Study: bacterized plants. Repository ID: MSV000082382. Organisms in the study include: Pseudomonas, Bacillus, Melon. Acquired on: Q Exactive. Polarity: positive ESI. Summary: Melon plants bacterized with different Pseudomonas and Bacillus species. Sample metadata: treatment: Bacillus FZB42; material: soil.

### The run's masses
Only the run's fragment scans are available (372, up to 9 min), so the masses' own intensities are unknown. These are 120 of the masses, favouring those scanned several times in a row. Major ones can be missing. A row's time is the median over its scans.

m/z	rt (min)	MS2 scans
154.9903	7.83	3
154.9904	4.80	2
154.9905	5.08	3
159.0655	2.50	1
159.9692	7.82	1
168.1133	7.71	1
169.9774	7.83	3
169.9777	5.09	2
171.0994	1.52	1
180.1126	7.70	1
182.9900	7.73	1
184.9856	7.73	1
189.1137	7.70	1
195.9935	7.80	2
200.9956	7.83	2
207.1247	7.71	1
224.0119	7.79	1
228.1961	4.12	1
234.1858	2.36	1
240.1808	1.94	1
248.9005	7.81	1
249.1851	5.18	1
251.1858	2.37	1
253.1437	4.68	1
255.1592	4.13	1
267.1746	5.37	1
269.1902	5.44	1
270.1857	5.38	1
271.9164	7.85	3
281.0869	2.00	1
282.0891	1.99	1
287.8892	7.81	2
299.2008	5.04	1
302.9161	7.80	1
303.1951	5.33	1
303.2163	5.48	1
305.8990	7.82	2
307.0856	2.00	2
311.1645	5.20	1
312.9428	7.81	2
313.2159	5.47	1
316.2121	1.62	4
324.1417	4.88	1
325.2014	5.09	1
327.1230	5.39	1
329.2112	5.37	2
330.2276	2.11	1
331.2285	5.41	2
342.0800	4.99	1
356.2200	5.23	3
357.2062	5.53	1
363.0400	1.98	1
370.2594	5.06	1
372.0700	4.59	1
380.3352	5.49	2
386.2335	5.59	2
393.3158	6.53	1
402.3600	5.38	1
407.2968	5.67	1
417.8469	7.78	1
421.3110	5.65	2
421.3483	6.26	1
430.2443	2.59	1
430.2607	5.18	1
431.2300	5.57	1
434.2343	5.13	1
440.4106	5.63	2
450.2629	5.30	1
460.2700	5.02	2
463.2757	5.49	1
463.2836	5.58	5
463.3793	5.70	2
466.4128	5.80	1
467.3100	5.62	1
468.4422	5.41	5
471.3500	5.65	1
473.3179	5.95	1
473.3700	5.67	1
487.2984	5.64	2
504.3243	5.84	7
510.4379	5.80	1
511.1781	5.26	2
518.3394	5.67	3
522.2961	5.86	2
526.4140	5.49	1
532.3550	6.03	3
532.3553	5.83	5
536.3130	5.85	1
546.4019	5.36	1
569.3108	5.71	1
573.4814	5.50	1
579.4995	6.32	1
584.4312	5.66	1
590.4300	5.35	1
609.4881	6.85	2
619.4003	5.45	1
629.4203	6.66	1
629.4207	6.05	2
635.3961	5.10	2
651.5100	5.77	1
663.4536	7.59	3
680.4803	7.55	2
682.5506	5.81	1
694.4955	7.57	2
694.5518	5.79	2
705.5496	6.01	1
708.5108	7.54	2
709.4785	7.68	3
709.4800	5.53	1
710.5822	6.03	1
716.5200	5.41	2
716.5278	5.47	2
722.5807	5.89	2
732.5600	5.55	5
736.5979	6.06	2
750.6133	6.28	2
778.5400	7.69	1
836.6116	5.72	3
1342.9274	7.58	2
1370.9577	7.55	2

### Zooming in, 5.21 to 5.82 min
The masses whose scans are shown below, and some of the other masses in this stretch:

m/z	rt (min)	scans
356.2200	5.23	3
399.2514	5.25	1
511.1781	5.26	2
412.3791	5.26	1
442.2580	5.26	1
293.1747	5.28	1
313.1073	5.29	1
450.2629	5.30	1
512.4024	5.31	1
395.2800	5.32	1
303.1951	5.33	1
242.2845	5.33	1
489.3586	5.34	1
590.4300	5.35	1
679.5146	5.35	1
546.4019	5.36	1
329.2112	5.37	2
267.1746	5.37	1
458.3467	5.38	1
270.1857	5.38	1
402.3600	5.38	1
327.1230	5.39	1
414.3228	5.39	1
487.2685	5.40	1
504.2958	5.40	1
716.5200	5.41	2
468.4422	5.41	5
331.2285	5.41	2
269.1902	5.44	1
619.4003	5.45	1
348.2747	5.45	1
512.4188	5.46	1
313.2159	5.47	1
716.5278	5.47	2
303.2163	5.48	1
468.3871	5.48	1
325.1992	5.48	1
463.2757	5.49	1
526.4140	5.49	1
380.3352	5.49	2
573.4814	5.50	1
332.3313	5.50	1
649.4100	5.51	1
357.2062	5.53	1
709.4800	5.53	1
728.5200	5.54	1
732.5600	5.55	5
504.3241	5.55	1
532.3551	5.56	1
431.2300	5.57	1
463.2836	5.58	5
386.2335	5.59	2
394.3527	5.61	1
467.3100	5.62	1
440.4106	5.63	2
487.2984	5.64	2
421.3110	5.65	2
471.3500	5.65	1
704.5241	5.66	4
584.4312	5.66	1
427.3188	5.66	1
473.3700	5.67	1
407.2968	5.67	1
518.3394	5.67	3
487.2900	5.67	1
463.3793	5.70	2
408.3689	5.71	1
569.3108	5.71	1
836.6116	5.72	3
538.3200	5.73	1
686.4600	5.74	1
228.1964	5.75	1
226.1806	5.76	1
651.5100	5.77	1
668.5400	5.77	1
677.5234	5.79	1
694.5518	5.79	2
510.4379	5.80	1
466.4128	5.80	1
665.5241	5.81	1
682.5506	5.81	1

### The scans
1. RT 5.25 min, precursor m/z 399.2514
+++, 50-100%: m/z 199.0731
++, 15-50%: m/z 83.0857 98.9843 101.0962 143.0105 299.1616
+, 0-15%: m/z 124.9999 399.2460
Fragments: 299.1616 C12H28O6P+, 199.0731 C6H16O5P+, 101.0962 C6H13O+. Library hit: Tri(butoxyethyl)phosphate; C18H39O7P; [M+H]+; CCCCOCCOP(=O)(OCCOCCCC)OCCOCCCC. Belongs to Organic phosphoric acids and derivatives.

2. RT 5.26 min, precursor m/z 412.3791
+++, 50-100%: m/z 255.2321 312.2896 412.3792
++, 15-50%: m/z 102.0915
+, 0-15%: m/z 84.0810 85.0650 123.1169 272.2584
Assigned product ions: 312.2896 C19H38NO2+, 255.2321 C16H31O2+. C25H50NO3+; most likely C25H49NO3 as [M+H]+. No structure assigned. (p = 0.90). Class: Fatty Acyls.
Ranked candidates for C25H49NO3 [M+H]+: CCCCCCCCCCCCCC(=O)OCCN1C(C)(C)CC(O)CC1(C)C (in silico) 0.18 | other 0.82

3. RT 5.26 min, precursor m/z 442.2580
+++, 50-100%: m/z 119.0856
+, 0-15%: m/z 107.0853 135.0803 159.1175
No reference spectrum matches. Ranked ion formulas (unconfirmed): C26H36NO5+, score 0.35. Small ions: 119.0856 C9H11+, 107.0853 C8H11+.

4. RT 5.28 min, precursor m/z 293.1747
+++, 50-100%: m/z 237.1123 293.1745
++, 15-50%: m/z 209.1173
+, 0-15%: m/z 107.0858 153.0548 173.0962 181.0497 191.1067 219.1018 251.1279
Assigned ions: 251.1279 C14H19O4+, 237.1123 C13H17O4+, 219.1018 C13H15O3+, 209.1173 C12H17O3+, 191.1067 C12H15O2+, 181.0497 C9H9O4+. C17H25O4+; most likely C17H24O4 as [M+H]+. No structure assigned. (p = 0.81)

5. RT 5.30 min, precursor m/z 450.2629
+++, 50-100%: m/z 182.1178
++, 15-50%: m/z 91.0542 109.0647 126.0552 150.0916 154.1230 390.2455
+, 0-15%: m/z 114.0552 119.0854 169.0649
Peaks explained: 182.1178 C10H16NO2+, 150.0916 C9H12NO+, 109.0647 C7H9O+. Best ion formula, uncertain: C28H36NO4+. (p = 0.68)

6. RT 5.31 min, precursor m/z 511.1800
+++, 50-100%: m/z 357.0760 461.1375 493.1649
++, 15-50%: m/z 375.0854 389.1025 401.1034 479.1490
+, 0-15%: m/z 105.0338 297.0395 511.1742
Fragments: 493.1649 C31H25O6+, 357.0760 C22H13O5+. C31H27O7+; most likely C31H26O7 as [M+H]+. No structure assigned. (p = 0.93)

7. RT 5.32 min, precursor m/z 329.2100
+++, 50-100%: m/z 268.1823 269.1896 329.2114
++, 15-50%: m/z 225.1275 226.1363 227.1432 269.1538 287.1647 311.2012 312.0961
Peaks explained: 311.2012 C21H27O2+, 269.1896 C19H25O+. The ion is C21H29O3+. (p = 1.00).
Ranked candidates for C21H28O3 [M+H]+: CC(=O)C1(O)CCC2C3CC(C)C4=CC(=O)CCC4=C3CCC21C 0.09 | CC(=O)C1(O)CCC2C3=CC=C4C=C(O)CCC4(C)C3CCC21C 0.09 | other 0.82

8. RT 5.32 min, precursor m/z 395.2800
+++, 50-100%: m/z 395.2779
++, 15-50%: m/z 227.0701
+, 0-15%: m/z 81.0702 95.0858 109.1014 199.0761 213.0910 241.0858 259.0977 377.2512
Best ion formula, uncertain: C21H40NaO5+. Another ion of the same compound would help confirm this.

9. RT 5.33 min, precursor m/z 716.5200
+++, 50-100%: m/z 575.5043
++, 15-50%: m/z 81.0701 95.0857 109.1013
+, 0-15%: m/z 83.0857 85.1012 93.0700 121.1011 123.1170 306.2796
Fragments are those of a phosphatidylethanolamine. Mass fits PE 34:2, C39H74NO8P, as [M+H]+. Only the total of carbons and double bonds is known.

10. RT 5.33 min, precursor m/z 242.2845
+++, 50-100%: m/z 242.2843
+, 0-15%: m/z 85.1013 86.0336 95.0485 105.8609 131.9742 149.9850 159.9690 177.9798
Best ion formula, uncertain: C16H36N+.

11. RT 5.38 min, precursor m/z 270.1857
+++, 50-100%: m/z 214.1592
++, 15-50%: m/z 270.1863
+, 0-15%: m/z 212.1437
Assigned product ions: 214.1592 C15H20N+, 212.1437 C15H18N+. C18H24NO+; most likely C18H23NO as [M+H]+. No structure assigned. (p = 0.88) Class: Indoles and derivatives.

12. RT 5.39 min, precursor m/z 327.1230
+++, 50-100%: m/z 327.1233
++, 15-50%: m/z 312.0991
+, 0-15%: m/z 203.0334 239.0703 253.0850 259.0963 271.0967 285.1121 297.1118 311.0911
Assigned ions: 297.1118 C18H17O4+, 285.1121 C17H17O4+, 271.0967 C16H15O4+, 239.0703 C15H11O3+. The ion is C19H19O5+. (p = 0.99)

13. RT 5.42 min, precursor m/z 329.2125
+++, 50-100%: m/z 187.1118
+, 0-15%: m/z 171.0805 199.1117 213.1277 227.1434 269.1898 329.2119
Peaks explained: 269.1898 C19H25O+, 213.1277 C15H17O+, 187.1118 C13H15O+. C21H29O3+; most likely C21H28O3 as [M+H]+. No structure assigned. (p = 0.99). Class: Prenol lipids.
Ranked candidates for C21H28O3 [M+H]+: methyl 7-oxodehydroabietate, COC(=O)C1(C)CCCC2(C)c3ccc(C(C)C)cc3C(=O)CC12 0.49 | COC(=O)C1(C)CCCC2(C)c3cc(O)c(C(C)C)cc3C=CC12 0.14 | C=C(C)c1cc(O)cc2c1CCC1C(C)(C(=O)OC)CCCC21C 0.06 | other 0.31

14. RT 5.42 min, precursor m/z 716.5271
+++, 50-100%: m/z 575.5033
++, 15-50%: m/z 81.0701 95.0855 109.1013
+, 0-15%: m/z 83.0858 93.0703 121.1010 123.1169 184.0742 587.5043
Fragment formulas: 575.5033 C37H67O4+, 109.1013 C8H13+, 95.0855 C7H11+, 81.0701 C6H9+. [M+H]+ of PE 34:2, C39H74NO8P (rule-based lipid annotation). Sum composition; the individual chains are not resolved.

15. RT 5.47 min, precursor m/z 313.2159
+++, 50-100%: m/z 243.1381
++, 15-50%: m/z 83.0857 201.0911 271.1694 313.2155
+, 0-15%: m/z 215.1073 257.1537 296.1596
Assigned ions: 271.1694 C18H23O2+, 243.1381 C16H19O2+, 201.0911 C13H13O2+, 83.0857 C6H11+. The ion is C21H29O2+. (p = 0.98).
Ranked candidates for C21H28O2 [M+H]+: COc1cc2c(OC)cc3c(c2cc1C(C)C)CCCC3(C)C 0.07 | COc1cc2c3c(cc(OC)c2cc1C(C)C)C(C)(C)CCC3 0.05 | COc1c(C(C)C)cc2ccc3c(c2c1OC)CCCC3(C)C 0.05 | COc1cc2c(cc1C(C)C)C(=O)C=C1C(C)(C)CCCC12C 0.03 | other 0.80

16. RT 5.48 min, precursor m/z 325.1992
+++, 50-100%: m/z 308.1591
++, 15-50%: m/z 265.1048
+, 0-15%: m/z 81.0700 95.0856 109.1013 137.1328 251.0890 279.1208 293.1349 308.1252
The ion is C16H30NaO5+. Another ion of the same compound would help confirm this.

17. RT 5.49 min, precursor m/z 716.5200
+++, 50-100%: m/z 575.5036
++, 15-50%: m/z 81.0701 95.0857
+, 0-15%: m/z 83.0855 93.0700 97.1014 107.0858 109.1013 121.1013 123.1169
Fragment formulas: 575.5036 C37H67O4+, 95.0857 C7H11+, 81.0701 C6H9+. Lipid: PE 34:2 (C39H74NO8P, [M+H]+). Only the total of carbons and double bonds is known.

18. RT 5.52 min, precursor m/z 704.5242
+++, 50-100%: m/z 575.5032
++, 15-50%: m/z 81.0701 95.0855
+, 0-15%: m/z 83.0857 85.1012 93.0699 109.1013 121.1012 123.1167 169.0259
Fragments: 575.5032 C37H67O4+, 95.0855 C7H11+, 81.0701 C6H9+. The ion is C38H75NO8P+. (p = 1.00) Class: Glycerophospholipids.

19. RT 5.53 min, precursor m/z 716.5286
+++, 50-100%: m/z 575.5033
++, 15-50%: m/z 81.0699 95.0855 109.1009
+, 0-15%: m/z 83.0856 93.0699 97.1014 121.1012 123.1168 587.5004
The ion is C39H75NO8P+. (p = 1.00) Class: Glycerophospholipids.

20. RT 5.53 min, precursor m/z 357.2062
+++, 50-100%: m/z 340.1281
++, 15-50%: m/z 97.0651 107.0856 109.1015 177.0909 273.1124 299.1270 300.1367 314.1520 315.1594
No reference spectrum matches. Formula: undetermined. Precursor loses C3H6 to 315.1594. Small ions: 109.1015 C8H13+, 107.0856 C8H11+.

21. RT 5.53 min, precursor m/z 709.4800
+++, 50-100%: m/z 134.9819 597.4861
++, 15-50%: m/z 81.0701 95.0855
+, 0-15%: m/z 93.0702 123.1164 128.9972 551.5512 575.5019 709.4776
Fragment formulas: 134.9819 CH5NaO4P+, 95.0855 C7H11+, 93.0702 C7H9+, 81.0701 C6H9+. C38H71NaO8P+; most likely C38H71O8P as [M+Na]+. No structure assigned. (p = 0.97) Class: Glycerophospholipids.

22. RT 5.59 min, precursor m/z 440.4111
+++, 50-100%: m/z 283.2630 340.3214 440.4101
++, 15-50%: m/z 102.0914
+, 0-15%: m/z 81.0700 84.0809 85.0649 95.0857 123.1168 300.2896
Fragments: 340.3214 C21H42NO2+, 283.2630 C18H35O2+. C27H54NO3+; most likely C27H53NO3 as [M+H]+. No structure assigned. (p = 0.97). Class: Fatty Acyls.
Ranked candidates for C27H53NO3 [M+H]+: CCCCCCCCCCCCCCCC(=O)OCCN1C(C)(C)CC(O)CC1(C)C (in silico) 0.20 | other 0.80

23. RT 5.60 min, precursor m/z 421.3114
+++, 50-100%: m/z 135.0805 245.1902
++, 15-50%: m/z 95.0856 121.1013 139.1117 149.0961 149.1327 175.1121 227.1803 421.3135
Peaks explained: 245.1902 C17H25O+, 227.1803 C17H23+, 139.1117 C9H15O+, 135.0805 C9H11O+. Best ion formula, uncertain: C29H41O2+. (p = 0.81)

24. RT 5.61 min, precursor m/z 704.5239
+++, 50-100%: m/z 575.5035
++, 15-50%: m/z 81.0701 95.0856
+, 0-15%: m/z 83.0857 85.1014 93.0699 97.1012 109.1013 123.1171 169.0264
Fragment formulas: 575.5035 C37H67O4+, 95.0856 C7H11+, 81.0701 C6H9+. The ion is C38H75NO8P+. (p = 1.00) Class: Glycerophospholipids.

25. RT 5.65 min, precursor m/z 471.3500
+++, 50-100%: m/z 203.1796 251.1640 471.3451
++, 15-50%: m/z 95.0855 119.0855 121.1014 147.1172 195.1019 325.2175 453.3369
Peaks explained: 251.1640 C15H23O3+, 203.1796 C15H23+. The ion is C30H47O4+. (p = 1.00)

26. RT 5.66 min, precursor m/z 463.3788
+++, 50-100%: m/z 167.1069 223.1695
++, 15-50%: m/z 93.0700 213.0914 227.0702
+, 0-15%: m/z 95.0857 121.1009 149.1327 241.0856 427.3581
Fragment formulas: 427.3581 C29H47O2+, 223.1695 C14H23O2+, 167.1069 C10H15O2+, 93.0700 C7H9+. C29H51O4+; most likely C29H50O4 as [M+H]+. No structure assigned. (p = 0.85)

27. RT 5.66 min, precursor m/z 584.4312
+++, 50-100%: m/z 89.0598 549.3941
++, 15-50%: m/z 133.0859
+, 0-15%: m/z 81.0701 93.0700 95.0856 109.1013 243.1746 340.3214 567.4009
Peaks explained: 567.4009 C36H55O5+, 549.3941 C36H53O4+, 81.0701 C6H9+. Best ion formula, uncertain: C36H58NO5+. (p = 0.80)

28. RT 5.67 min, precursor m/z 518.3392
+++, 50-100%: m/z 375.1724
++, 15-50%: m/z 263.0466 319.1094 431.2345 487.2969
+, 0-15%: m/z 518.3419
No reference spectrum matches. Ranked ion formulas (unconfirmed): C30H49NO4P+, score 0.20. Precursor loses CH5N to 487.2969.

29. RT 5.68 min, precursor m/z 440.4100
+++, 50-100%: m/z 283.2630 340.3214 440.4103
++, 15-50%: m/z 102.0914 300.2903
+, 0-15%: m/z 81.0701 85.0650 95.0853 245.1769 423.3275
C27H54NO3+; most likely C27H53NO3 as [M+H]+. No structure assigned. (p = 0.95).
Ranked candidates for C27H53NO3 [M+H]+: CCCCCCCCCCCCCCCC(=O)OCCN1C(C)(C)CC(O)CC1(C)C (in silico) 0.20 | other 0.80

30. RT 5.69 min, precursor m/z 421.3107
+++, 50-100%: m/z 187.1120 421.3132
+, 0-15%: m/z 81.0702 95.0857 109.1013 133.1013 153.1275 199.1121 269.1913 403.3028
Assigned product ions: 269.1913 C19H25O+, 187.1120 C13H15O+, 153.1275 C10H17O+. The ion is C29H41O2+. (p = 0.99) Class: Prenol lipids.

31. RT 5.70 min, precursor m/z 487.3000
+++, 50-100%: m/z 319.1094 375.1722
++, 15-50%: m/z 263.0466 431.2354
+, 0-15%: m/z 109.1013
Peaks explained: 431.2354 C25H36O4P+, 375.1722 C21H28O4P+, 319.1094 C17H20O4P+, 263.0466 C13H12O4P+. Tentatively CC(C)(C)c1cc2c(c(C(C)(C)C)c1)OP(=O)(O)Oc1c(cc(C(C)(C)C)cc1C(C)(C)C)C2 (C29H43O4P, [M+H]+). (p = 0.53). Class: Organic phosphoric acids and derivatives.
Ranked candidates for C29H43O4P [M+H]+: CC(C)(C)c1cc2c(c(C(C)(C)C)c1)OP(=O)(O)Oc1c(cc(C(C)(C)C)cc1C(C)(C)C)C2 0.53 | CC(C)(C)c1ccc2c(C(C)(C)C)c1Cc1c(C(C)(C)C)ccc(c1C(C)(C)C)OP(=O)(O)O2 0.04 | COP1(=O)Oc2c(cc(C(C)(C)C)cc2C(C)(C)C)-c2cc(C(C)(C)C)cc(C(C)(C)C)c2O1 0.04 | CC(C)(C)c1cc2c(c(C(C)(C)C)c1)Cc1c(cc(C(C)(C)C)cc1C(C)(C)C)OP(=O)(O)O2 0.04 | other 0.35

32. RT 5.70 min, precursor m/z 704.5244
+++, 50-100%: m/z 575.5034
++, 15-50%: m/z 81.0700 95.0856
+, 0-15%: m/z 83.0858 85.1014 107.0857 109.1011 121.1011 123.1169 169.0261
Peaks explained: 575.5034 C37H67O4+, 109.1011 C8H13+, 95.0856 C7H11+, 81.0700 C6H9+. The ion is C38H75NO8P+. (p = 1.00) Class: Glycerophospholipids.

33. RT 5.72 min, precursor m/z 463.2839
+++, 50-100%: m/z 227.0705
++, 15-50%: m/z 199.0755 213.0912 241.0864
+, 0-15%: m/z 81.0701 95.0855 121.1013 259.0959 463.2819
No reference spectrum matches. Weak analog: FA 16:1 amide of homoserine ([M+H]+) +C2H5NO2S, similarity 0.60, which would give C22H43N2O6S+. Ranked ion formulas (unconfirmed): C30H39O4+, score 0.36; C23H44O7P+, score 0.32. Small ions: 121.1013 C9H13+, 81.0701 C6H9+.

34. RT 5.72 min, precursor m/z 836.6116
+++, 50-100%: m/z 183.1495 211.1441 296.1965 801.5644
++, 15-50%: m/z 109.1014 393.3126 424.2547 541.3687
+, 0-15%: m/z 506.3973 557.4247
Best ion formula, uncertain: C51H82NO8+. A better scan would help confirm this.

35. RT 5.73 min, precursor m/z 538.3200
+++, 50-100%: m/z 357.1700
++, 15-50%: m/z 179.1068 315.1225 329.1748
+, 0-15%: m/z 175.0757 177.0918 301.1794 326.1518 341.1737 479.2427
Tentatively COc1cc(C(C)C)c(Oc2c(C)c(OC)cc(C(C)C)c2OC2=C(C)C(=O)C=C(C(C)C)C2=O)cc1C or a related isomer (C32H40O6, [M+NH4]+). (p = 0.51).
Ranked candidates for C32H40O6 [M+NH4]+: COc1cc(C(C)C)c(Oc2c(C)c(OC)cc(C(C)C)c2OC2=C(C)C(=O)C=C(C(C)C)C2=O)cc1C 0.40 | other 0.60

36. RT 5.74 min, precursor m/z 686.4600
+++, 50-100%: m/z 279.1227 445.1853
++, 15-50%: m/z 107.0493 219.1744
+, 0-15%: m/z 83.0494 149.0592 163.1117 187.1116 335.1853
Fragments: 445.1853 C24H29O8+, 279.1227 C15H19O5+. C40H64NO8+; most likely C40H60O8 as [M+NH4]+. No structure assigned. (p = 0.96). Class: Benzene and substituted derivatives.
Ranked candidates for C40H60O8 [M+NH4]+: CC(C)(C)c1cc(CCC(=O)OCC2(COC(=O)CCc3cc(C(C)(C)C)c(O)c(C(C)(C)C)c3)COCOC2)cc(C(C)(C)C)c1O (in silico) 0.19 | CC(COC=O)(COC(=O)CCc1cc(C(C)(C)C)c(O)c(C(C)(C)C)c1)COC(=O)CCc1cc(C(C)(C)C)c(O)c(C(C)(C)C)c1 0.05 | other 0.76

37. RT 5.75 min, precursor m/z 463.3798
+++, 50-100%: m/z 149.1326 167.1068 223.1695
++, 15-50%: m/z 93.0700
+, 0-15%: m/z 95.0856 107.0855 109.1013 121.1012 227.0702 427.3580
Fragments: 223.1695 C14H23O2+, 167.1068 C10H15O2+, 149.1326 C11H17+, 109.1013 C8H13+, 95.0856 C7H11+, 93.0700 C7H9+. C29H51O4+; most likely C29H50O4 as [M+H]+. No structure assigned. (p = 0.85)

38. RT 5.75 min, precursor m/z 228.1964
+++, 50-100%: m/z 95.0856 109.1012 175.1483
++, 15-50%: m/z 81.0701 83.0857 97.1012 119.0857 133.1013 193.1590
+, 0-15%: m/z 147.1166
Fragment formulas: 175.1483 C13H19+, 95.0856 C7H11+. The ion is C13H26NO2+. (p = 1.00) Class: Fatty Acyls.

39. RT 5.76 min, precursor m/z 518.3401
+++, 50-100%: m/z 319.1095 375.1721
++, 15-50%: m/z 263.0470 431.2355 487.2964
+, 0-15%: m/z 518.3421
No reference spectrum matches. Ranked ion formulas (unconfirmed): C30H49NO4P+, score 0.21. Precursor loses CH5N to 487.2964.

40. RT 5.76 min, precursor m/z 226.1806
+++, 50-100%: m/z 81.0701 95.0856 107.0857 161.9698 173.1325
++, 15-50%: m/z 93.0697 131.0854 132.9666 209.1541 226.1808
Fragment formulas: 173.1325 C13H17+, 95.0856 C7H11+, 81.0701 C6H9+. The ion is C13H24NO2+. (p = 1.00)

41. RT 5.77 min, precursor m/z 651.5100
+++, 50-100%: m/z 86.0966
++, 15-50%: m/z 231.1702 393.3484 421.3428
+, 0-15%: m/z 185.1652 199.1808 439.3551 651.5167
Fragment formulas: 421.3428 C25H45N2O3+, 393.3484 C24H45N2O2+, 231.1702 C11H23N2O3+, 199.1808 C11H23N2O+, 185.1652 C10H21N2O+, 86.0966 C5H12N+. C36H67N4O6+; most likely C36H66N4O6 as [M+H]+. No structure assigned. (p = 0.87) Class: Peptidomimetics.

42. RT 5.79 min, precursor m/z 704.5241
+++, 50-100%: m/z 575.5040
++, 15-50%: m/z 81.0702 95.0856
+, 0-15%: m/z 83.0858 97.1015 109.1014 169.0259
Assigned ions: 575.5040 C37H67O4+, 169.0259 C4H10O5P+, 109.1014 C8H13+, 95.0856 C7H11+, 83.0858 C6H11+, 81.0702 C6H9+. The ion is C38H75NO8P+. (p = 1.00) Class: Glycerophospholipids.

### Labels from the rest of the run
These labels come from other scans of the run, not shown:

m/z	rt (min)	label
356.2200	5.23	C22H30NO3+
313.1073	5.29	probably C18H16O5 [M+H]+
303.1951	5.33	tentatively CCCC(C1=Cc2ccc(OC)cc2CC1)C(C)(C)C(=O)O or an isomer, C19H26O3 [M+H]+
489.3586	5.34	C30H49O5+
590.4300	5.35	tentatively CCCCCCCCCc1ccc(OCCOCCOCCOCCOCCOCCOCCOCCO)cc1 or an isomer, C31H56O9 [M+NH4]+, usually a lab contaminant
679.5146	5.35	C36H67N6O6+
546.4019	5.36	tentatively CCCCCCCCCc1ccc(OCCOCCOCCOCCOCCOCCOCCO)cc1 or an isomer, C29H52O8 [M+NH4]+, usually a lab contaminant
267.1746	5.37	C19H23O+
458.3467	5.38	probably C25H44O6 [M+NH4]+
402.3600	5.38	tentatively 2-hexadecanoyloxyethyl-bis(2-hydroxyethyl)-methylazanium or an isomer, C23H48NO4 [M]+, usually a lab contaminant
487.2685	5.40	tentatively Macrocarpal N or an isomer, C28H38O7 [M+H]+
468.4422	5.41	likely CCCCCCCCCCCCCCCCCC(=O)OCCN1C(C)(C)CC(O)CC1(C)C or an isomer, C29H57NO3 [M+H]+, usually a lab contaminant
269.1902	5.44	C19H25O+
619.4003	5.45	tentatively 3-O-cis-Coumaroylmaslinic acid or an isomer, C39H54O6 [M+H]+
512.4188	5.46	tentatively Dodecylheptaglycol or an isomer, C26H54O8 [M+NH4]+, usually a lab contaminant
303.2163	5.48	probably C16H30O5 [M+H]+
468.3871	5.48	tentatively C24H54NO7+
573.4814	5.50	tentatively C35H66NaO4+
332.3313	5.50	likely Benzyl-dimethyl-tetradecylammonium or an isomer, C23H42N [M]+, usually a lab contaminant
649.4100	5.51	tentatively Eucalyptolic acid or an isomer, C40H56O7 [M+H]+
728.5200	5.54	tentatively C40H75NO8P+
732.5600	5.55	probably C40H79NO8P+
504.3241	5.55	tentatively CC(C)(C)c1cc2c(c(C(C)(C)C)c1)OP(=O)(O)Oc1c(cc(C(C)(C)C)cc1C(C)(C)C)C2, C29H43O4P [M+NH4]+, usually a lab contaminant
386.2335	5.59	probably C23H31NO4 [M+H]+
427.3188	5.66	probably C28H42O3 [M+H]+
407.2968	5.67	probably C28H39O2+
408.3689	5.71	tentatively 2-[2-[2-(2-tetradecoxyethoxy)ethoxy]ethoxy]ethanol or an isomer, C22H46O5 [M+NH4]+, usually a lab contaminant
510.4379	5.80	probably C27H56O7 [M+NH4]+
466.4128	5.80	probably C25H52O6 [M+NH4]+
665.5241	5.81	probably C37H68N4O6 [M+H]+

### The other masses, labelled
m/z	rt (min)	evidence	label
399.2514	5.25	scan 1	putatively Tri(butoxyethyl)phosphate, C18H39O7P [M+H]+, usually a lab contaminant
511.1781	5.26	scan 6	probably C31H26O7 [M+H]+
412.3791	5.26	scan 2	probably C25H49NO3 [M+H]+
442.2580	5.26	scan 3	no label
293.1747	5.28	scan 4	probably C17H24O4 [M+H]+
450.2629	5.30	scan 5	tentatively C28H36NO4+
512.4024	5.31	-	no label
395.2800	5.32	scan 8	tentatively C21H40NaO5+
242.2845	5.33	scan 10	tentatively C16H36N+
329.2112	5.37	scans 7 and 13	probably C21H28O3 [M+H]+
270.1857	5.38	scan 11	probably C18H23NO [M+H]+
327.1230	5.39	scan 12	C19H19O5+
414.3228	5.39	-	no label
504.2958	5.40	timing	probably [M+NH4]+ of the molecule that gives 487.2685 (tentatively Macrocarpal N or an isomer)
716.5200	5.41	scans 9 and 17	PE 34:2, C39H74NO8P [M+H]+
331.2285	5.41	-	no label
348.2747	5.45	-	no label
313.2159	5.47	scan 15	C21H29O2+
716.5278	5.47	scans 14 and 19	PE 34:2, C39H74NO8P [M+H]+
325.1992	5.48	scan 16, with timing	probably [M+Na]+ of the molecule that gives 303.2163 (C16H30O5)
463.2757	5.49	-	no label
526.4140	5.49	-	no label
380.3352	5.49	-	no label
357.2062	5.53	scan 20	no label
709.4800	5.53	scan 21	probably C38H71O8P [M+Na]+
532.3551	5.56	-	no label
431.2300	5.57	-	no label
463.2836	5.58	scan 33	no label
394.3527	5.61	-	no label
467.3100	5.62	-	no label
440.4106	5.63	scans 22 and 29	probably C27H53NO3 [M+H]+
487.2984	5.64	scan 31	tentatively CC(C)(C)c1cc2c(c(C(C)(C)C)c1)OP(=O)(O)Oc1c(cc(C(C)(C)C)cc1C(C)(C)C)C2, C29H43O4P [M+H]+, usually a lab contaminant
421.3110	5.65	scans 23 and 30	tentatively C29H41O2+
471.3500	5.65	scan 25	C30H47O4+
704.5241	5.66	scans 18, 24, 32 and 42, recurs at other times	C38H75NO8P+ (perhaps background, or a peak's tail)
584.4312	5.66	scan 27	tentatively C36H58NO5+
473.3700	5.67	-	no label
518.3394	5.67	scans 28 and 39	no label
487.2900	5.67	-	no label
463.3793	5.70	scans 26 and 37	probably C29H50O4 [M+H]+
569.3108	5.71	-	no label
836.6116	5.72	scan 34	tentatively C51H82NO8+
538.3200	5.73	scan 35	tentatively COc1cc(C(C)C)c(Oc2c(C)c(OC)cc(C(C)C)c2OC2=C(C)C(=O)C=C(C(C)C)C2=O)cc1C or an isomer, C32H40O6 [M+NH4]+
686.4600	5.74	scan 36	probably C40H60O8 [M+NH4]+
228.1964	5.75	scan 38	C13H26NO2+
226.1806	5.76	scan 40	C13H24NO2+
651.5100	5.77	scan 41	probably C36H66N4O6 [M+H]+
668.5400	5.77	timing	probably [M+NH4]+ of the molecule that gives 651.5100 (C36H66N4O6)
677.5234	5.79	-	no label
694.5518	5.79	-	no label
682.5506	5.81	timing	probably [M+NH4]+ of the molecule that gives 665.5241 (C37H68N4O6)

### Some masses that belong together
- At 5.40 min, 2 masses probably come from one molecule, tentatively Macrocarpal N or an isomer (C28H38O7): 487.2685 [M+H]+ and 504.2958 [M+NH4]+.
- At 5.48 min, 2 masses probably come from one molecule, C16H30O5: 303.2163 [M+H]+ and 325.1992 [M+Na]+.
- At 5.77 min, 2 masses probably come from one molecule, C36H66N4O6: 651.5100 [M+H]+ and 668.5400 [M+NH4]+.
- At 5.81 min, 2 masses probably come from one molecule, C37H68N4O6: 665.5241 [M+H]+ and 682.5506 [M+NH4]+.